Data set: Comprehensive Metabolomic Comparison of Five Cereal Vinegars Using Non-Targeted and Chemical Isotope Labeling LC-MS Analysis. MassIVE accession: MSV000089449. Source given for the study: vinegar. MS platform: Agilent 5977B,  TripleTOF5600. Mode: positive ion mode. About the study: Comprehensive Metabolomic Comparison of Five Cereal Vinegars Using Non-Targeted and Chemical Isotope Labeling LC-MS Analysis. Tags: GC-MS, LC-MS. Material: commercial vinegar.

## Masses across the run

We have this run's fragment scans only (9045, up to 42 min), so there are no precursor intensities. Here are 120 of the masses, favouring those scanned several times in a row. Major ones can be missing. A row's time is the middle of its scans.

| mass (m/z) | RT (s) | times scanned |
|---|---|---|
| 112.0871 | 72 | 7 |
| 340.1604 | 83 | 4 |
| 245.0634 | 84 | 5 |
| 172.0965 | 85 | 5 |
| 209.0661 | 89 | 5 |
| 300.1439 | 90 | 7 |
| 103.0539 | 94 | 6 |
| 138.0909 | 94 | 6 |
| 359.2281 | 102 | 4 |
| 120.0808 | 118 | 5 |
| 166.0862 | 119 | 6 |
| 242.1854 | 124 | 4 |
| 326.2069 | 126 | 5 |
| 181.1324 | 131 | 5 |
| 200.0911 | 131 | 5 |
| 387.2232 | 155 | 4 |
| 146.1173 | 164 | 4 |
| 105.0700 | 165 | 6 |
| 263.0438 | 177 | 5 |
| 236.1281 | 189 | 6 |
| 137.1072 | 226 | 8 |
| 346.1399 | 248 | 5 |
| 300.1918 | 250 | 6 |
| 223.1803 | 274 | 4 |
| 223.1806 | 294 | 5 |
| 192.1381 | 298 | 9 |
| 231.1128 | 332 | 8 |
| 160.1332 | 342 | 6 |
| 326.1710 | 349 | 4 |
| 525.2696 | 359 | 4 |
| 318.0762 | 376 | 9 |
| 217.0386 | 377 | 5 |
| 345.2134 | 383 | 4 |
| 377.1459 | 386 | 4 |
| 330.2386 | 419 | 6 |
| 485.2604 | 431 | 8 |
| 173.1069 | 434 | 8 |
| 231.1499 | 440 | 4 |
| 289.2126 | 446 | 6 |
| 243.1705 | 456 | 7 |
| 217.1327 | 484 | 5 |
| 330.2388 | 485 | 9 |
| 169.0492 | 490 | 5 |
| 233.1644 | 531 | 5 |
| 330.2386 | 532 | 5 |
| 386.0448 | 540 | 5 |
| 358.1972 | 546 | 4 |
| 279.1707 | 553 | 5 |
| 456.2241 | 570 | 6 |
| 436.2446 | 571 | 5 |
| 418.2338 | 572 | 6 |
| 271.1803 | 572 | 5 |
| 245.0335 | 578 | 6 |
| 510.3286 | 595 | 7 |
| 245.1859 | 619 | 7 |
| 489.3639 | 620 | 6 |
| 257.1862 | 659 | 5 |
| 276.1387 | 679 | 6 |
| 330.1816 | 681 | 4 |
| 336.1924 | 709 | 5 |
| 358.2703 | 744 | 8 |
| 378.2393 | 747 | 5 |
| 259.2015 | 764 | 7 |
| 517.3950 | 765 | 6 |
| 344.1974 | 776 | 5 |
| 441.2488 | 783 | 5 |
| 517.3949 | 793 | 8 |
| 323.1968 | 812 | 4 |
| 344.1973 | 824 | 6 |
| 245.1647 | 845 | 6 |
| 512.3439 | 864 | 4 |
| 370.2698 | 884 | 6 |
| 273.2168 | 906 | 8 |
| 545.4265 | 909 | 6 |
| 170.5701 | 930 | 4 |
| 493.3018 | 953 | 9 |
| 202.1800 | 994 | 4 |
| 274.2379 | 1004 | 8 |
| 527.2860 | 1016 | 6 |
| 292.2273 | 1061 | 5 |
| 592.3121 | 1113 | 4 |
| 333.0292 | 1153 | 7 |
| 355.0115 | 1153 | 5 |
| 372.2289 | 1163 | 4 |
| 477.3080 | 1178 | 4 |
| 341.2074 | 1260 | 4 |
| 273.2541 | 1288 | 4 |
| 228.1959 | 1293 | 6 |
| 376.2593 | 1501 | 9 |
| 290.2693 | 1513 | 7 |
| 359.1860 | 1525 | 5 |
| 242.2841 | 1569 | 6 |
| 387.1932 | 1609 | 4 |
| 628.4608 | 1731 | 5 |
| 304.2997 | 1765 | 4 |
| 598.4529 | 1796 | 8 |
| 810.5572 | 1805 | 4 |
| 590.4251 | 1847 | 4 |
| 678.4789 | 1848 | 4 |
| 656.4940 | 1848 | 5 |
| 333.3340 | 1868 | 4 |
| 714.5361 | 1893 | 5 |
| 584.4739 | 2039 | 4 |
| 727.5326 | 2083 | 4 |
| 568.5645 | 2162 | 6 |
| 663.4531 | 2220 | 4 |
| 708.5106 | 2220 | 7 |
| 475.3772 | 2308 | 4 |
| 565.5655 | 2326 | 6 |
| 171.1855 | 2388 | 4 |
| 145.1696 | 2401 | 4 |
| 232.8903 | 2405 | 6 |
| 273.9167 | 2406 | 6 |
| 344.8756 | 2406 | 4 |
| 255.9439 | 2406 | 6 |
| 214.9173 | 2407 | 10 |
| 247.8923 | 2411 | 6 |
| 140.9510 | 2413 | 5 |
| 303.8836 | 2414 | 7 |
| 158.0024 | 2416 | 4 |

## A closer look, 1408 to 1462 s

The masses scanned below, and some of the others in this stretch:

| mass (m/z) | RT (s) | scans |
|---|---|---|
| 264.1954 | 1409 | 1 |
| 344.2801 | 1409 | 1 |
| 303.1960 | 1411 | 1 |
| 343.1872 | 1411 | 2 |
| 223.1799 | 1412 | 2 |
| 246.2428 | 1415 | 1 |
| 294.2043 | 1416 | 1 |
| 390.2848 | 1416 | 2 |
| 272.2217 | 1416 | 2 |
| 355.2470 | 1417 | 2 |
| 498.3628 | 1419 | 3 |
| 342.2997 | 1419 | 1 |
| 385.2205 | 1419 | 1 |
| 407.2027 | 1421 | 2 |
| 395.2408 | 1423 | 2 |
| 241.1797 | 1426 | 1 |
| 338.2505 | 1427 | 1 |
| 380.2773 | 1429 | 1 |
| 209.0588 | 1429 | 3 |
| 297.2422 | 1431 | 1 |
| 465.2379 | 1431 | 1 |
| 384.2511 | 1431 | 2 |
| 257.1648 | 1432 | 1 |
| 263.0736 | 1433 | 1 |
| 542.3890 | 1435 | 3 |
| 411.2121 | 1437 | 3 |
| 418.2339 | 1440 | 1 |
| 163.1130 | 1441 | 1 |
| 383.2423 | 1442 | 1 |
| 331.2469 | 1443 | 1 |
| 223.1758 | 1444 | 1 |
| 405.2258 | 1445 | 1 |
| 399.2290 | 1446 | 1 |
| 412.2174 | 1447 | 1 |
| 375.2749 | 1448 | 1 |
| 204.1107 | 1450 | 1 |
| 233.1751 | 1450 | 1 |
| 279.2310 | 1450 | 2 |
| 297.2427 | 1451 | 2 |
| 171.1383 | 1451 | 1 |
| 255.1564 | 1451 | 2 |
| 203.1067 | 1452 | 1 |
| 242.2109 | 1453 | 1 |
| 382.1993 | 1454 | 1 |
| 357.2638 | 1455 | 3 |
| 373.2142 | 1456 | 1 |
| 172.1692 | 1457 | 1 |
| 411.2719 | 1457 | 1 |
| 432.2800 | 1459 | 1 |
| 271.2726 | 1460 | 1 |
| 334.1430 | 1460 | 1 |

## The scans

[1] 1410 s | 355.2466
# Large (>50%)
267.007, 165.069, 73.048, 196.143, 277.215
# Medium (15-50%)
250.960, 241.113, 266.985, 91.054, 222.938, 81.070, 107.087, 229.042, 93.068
Best ion formula, uncertain: C18H36NaO5+. This ion alone may not settle the call.

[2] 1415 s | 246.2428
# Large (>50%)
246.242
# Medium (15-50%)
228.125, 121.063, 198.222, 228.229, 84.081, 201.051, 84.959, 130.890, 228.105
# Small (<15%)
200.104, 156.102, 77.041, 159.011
Best ion formula, uncertain: C14H32NO2+.

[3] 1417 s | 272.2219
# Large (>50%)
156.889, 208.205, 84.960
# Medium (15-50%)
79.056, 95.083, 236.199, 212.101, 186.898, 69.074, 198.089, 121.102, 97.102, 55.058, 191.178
The ion is C15H30NO3+. Some main peaks are unassigned, so the spectrum may be mixed.

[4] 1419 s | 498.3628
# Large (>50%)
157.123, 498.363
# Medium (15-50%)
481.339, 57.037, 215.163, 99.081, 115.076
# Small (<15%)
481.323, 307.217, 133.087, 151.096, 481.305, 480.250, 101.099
Best ion formula, uncertain: C24H52NO9+. Confidence 0.58.
Peak assignments: 498.363 = C24H52NO9+ (precursor) | 481.339 = C24H49O9+ (loss of NH3) | 157.123 = C9H17O2+ | 151.096 = C6H15O4+ | 115.076 = C6H11O2+ | 99.081 = C6H11O+

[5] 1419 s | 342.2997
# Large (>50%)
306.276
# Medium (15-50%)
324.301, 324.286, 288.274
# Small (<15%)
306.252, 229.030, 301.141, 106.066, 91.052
Best ion formula, uncertain: C20H40NO3+.

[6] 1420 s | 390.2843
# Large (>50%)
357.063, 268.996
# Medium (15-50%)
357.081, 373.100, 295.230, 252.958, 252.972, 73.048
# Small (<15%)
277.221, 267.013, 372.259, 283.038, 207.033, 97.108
Best ion formula, uncertain: C20H40NO6+. This scan alone may not settle the call. Some main peaks are unassigned, so the spectrum may be mixed.

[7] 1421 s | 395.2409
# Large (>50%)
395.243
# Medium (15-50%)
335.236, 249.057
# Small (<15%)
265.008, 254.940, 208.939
Best ion formula, uncertain: C20H36NaO6+. This scan alone may not settle the call.

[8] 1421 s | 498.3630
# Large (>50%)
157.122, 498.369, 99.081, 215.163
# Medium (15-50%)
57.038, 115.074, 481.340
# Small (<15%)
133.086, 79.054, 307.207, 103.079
Neutral losses: NH3 to 481.340. By mass alone: 79.054 C6H7+. No confident formula. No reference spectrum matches.

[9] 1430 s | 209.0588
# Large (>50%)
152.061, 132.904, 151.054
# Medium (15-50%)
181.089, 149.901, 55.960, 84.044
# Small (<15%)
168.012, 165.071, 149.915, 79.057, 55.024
Best ion formula, uncertain: C14H9O2+. Some main peaks are unassigned, so the spectrum may be mixed.

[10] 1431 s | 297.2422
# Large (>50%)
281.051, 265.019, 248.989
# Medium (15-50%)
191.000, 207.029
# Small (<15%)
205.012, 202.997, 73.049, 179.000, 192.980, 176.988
Likely siloxane background ion. Confidence 0.95.

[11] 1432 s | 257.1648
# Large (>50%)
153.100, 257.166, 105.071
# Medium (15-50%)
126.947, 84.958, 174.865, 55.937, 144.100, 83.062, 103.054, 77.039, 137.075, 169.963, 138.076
Best ion formula, uncertain: C16H21N2O+. Some main peaks are unassigned, so the spectrum may be mixed.

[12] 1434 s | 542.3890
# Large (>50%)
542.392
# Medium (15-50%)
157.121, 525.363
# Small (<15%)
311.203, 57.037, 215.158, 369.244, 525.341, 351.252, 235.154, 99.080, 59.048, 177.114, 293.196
Neutral losses: NH3 to 525.363. By mass alone: 59.048 C3H7O+. No confident formula. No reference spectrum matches.

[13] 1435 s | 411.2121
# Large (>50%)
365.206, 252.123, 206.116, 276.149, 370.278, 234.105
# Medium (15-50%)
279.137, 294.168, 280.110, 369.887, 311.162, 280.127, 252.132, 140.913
Neutral losses: CH2O2 to 365.206. Ranked ion formulas (unconfirmed): C20H31N2O7+ 0.48. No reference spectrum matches.

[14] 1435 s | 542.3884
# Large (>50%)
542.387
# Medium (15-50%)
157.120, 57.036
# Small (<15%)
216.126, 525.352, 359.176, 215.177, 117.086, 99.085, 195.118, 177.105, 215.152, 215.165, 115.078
No confident formula. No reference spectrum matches.

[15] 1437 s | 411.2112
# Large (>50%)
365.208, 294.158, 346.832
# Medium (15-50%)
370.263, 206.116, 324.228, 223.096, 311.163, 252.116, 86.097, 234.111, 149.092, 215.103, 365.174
Neutral losses: CH2O2 to 365.208. By mass alone: 86.097 C5H12N+. No confident formula. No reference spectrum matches.

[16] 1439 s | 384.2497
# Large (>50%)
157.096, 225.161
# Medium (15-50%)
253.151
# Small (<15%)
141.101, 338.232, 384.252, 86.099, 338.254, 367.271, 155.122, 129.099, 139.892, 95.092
Best ion formula, uncertain: C24H34NO3+. Some main peaks are unassigned, so the spectrum may be mixed.

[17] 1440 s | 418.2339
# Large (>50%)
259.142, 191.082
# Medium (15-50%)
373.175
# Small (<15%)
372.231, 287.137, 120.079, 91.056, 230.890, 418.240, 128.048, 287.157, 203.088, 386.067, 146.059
Ion C22H32N3O5+, likely [M+H]+ of C22H31N3O5; structure open. Confidence 0.74.
Peak assignments: 373.175 = C20H25N2O5+ (loss of C2H7N) | 372.231 = C21H30N3O3+ (loss of CH2O2) | 287.157 = C20H19N2+ | 191.082 = C10H11N2O2+

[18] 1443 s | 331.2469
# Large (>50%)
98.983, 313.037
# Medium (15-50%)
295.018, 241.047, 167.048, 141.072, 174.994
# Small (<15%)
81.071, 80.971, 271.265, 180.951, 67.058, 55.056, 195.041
By mass alone: 81.071 C6H9+. No confident formula. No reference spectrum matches.

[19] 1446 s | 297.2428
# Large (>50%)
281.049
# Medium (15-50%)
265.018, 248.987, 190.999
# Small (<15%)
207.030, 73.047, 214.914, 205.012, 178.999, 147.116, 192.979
Likely siloxane background ion. Confidence 0.95.

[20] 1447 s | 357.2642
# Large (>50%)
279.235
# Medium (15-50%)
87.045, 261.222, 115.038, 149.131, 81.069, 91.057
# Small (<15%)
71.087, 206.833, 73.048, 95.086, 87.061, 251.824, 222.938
Best ion formula, uncertain: C20H37O5+.

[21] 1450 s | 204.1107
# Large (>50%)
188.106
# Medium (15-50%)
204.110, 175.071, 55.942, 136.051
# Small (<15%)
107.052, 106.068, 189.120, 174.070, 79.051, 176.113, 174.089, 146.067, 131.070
Best ion formula, uncertain: C13H15O2+. What was isolated is the M+1 isotope of that ion.

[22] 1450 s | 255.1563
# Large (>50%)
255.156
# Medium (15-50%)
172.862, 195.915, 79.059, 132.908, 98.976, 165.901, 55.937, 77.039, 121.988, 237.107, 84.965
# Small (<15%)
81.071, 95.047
No confident formula. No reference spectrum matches.

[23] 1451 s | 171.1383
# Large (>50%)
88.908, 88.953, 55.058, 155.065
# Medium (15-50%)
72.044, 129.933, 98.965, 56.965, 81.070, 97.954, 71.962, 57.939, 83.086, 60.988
Best ion formula, uncertain: C10H19O2+. Some main peaks are unassigned, so the spectrum may be mixed.

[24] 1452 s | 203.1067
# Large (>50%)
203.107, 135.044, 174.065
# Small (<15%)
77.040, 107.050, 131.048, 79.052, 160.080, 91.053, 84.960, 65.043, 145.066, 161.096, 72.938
Ion C13H15O2+, likely [M+H]+ of C13H14O2; structure open. Confidence 0.75.
Peak assignments: 203.107 = C13H15O2+ (precursor) | 161.096 = C11H13O+ (loss of C2H2O) | 145.066 = C10H9O+ (loss of C3H6O) | 135.044 = C8H7O2+ (loss of C5H8) | 107.050 = C7H7O+ (loss of C6H8O) | 77.040 = C6H5+

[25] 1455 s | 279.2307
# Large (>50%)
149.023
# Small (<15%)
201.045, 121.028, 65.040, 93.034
Best ion formula, uncertain: C18H31O2+. Possibly formed in the source. Some main peaks are unassigned, so the spectrum may be mixed.

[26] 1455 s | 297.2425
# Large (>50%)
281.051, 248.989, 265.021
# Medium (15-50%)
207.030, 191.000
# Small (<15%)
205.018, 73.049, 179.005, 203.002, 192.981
Likely siloxane background ion. Confidence 0.95.

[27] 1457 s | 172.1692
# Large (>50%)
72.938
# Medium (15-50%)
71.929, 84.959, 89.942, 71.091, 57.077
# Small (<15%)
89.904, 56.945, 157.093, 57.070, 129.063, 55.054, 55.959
By mass alone: 57.070 C4H9+, 55.054 C4H7+. No confident formula. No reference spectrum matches.

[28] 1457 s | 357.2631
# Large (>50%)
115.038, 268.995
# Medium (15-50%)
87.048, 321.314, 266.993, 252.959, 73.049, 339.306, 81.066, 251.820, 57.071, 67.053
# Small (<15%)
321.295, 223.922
Best ion formula, uncertain: C20H37O5+.

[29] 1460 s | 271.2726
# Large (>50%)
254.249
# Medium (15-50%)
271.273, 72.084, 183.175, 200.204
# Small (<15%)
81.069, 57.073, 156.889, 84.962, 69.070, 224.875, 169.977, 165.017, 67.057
Ranked ion formulas (unconfirmed): C16H35N2O+ 0.66. If right, neutral C16H34N2O, [M+H]+. Under C16H35N2O+: assigned product ions: 254.249 C16H32NO+, 183.175 C12H23O+, 69.070 C5H9+. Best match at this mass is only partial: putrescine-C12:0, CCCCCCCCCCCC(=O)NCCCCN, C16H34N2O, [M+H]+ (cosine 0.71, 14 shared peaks).

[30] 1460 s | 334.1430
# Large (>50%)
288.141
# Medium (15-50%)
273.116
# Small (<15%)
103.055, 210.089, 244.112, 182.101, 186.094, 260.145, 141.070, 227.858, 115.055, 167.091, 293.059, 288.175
By mass alone: 141.070 C11H9+, 103.055 C8H7+. Ranked ion formulas (unconfirmed): C18H21FNO4+ 0.11. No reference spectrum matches.

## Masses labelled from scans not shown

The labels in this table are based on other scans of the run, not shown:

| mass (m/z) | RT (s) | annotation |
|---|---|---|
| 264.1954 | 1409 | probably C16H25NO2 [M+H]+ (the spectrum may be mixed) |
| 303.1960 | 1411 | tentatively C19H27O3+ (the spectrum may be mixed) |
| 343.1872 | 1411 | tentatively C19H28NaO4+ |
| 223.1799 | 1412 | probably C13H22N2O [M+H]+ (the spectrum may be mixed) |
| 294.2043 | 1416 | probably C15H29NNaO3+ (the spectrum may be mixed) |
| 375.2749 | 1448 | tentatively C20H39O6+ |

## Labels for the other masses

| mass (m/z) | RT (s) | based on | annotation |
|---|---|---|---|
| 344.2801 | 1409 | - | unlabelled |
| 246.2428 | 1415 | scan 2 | tentatively C14H32NO2+ |
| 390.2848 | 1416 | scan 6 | tentatively C20H40NO6+ (the spectrum may be mixed) |
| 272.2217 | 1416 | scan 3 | probably C15H30NO3+ (the spectrum may be mixed) |
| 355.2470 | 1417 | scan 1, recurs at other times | tentatively C18H36NaO5+ (perhaps background, or a peak's tail) |
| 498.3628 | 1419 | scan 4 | tentatively C24H52NO9+, in a PEG-type series, so probably a contaminant |
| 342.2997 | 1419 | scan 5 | tentatively C20H40NO3+ |
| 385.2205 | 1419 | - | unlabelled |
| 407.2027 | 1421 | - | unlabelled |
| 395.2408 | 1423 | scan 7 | tentatively C20H36NaO6+ |
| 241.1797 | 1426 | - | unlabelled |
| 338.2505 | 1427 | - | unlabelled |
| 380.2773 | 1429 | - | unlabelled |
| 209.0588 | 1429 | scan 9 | tentatively C14H9O2+ (the spectrum may be mixed) |
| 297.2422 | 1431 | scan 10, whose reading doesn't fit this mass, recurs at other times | unlabelled (perhaps background, or a peak's tail) |
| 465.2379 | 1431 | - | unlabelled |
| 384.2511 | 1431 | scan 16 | tentatively C24H34NO3+ (the spectrum may be mixed) |
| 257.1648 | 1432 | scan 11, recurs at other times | tentatively C16H21N2O+ (the spectrum may be mixed) (perhaps background, or a peak's tail) |
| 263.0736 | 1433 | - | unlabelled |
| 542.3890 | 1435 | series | probably a PEG-type polymer or detergent, in a series 44.026 Da apart in neutral mass |
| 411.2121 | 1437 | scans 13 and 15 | unlabelled |
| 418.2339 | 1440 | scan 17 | probably C22H31N3O5 [M+H]+ |
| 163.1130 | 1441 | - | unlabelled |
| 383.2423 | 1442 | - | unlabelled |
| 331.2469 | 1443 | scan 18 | unlabelled |
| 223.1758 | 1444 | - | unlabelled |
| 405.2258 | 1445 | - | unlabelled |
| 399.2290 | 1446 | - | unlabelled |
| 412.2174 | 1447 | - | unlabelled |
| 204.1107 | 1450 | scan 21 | perhaps an isotope peak of C13H15O2+ |
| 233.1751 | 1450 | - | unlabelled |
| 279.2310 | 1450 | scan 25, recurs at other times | tentatively C18H31O2+ (the spectrum may be mixed) (perhaps background, or a peak's tail) |
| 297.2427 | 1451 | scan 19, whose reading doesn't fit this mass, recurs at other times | unlabelled (perhaps background, or a peak's tail) |
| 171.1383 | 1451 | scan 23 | tentatively C10H19O2+ (the spectrum may be mixed) |
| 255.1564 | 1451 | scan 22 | unlabelled |
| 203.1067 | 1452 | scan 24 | probably C13H14O2 [M+H]+ |
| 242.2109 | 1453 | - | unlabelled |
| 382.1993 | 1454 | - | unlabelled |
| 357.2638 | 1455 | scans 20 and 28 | tentatively C20H37O5+ |
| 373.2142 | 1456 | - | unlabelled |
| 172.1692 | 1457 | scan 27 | unlabelled |
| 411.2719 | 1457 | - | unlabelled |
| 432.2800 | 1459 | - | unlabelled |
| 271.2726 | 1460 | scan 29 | unlabelled |
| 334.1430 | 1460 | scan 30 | unlabelled |